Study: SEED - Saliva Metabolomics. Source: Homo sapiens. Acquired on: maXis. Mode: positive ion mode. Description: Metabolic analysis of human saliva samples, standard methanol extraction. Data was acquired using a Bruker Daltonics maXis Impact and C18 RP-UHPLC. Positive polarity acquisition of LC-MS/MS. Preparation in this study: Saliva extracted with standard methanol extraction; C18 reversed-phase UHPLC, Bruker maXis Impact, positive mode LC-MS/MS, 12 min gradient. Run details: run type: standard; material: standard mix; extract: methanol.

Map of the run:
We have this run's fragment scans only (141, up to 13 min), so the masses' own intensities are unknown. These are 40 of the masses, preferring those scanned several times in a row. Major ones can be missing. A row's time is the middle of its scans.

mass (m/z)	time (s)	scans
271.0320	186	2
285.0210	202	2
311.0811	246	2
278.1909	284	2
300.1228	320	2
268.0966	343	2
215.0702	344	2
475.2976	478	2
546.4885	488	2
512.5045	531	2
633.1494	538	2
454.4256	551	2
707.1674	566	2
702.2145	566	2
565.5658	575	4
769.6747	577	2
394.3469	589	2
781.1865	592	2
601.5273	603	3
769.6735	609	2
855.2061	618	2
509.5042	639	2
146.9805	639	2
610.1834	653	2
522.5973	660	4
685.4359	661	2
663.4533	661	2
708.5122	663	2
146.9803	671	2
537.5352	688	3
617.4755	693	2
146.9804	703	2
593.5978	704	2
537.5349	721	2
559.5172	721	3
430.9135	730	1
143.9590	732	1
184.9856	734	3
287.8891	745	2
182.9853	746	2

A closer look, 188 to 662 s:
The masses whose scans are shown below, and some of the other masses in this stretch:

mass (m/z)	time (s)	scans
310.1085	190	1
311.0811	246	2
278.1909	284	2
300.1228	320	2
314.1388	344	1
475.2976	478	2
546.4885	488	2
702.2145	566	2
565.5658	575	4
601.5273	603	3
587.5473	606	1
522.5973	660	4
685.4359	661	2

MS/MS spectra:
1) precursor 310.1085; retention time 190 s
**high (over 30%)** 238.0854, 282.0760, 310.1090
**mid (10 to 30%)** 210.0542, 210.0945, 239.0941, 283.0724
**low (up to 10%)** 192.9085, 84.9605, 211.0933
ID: Tentative composition C18H16NO4+. Confidence 0.58.
Assigned peaks: 210.0542 = C13H8NO2+; 238.0854 = C15H12NO2+ (C3H4O2 lost); 282.0760 = C16H12NO4+ (C2H4 lost); 310.1090 = C18H16NO4+ (precursor)

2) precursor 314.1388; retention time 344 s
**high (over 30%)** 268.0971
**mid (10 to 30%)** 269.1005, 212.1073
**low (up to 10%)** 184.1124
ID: [M+H]+ of C18H19NO4, probably Coumarin 314, CCOC(=O)c1cc2cc3c4c(c2oc1=O)CCCN4CCC3. Confidence 0.89. Class: Coumarins and derivatives.
Structure candidates for C18H19NO4 [M+H]+, most likely first: 89% Coumarin 314, CCOC(=O)c1cc2cc3c4c(c2oc1=O)CCCN4CCC3; 11% other
Assigned peaks: 184.1124 = C13H14N+; 212.1073 = C14H14NO+; 268.0971 = C16H14NO3+ (C2H6O lost)

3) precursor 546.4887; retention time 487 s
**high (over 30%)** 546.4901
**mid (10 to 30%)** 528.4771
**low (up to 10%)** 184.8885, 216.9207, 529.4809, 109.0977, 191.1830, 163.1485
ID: Tentative composition C35H64NO3+. Confidence 0.72.
Assigned peaks: 163.1485 = C12H19+; 528.4771 = C35H62NO2+ (H2O lost); 546.4901 = C35H64NO3+ (precursor)

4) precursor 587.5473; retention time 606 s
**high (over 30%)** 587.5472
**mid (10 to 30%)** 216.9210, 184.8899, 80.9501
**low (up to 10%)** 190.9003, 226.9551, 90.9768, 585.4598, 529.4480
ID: Reads as inorganic or metal-containing ion. Confidence 0.80.

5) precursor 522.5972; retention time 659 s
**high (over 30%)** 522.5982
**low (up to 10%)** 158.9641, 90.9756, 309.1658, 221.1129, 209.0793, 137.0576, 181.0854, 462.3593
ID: Tentative composition C36H76N+.

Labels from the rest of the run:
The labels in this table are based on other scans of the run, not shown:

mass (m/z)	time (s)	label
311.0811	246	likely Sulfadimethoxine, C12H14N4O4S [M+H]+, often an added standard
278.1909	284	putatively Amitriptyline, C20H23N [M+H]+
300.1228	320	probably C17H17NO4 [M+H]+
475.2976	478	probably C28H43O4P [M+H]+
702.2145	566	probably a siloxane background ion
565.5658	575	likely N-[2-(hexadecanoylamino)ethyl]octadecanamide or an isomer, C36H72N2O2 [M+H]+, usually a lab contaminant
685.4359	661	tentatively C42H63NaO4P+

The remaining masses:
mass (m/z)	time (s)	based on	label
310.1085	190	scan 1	tentatively C18H16NO4+
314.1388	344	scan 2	likely Coumarin 314, C18H19NO4 [M+H]+, usually a lab contaminant
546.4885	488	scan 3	tentatively C35H64NO3+
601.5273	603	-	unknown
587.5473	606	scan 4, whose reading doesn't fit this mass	unknown
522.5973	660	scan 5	tentatively C36H76N+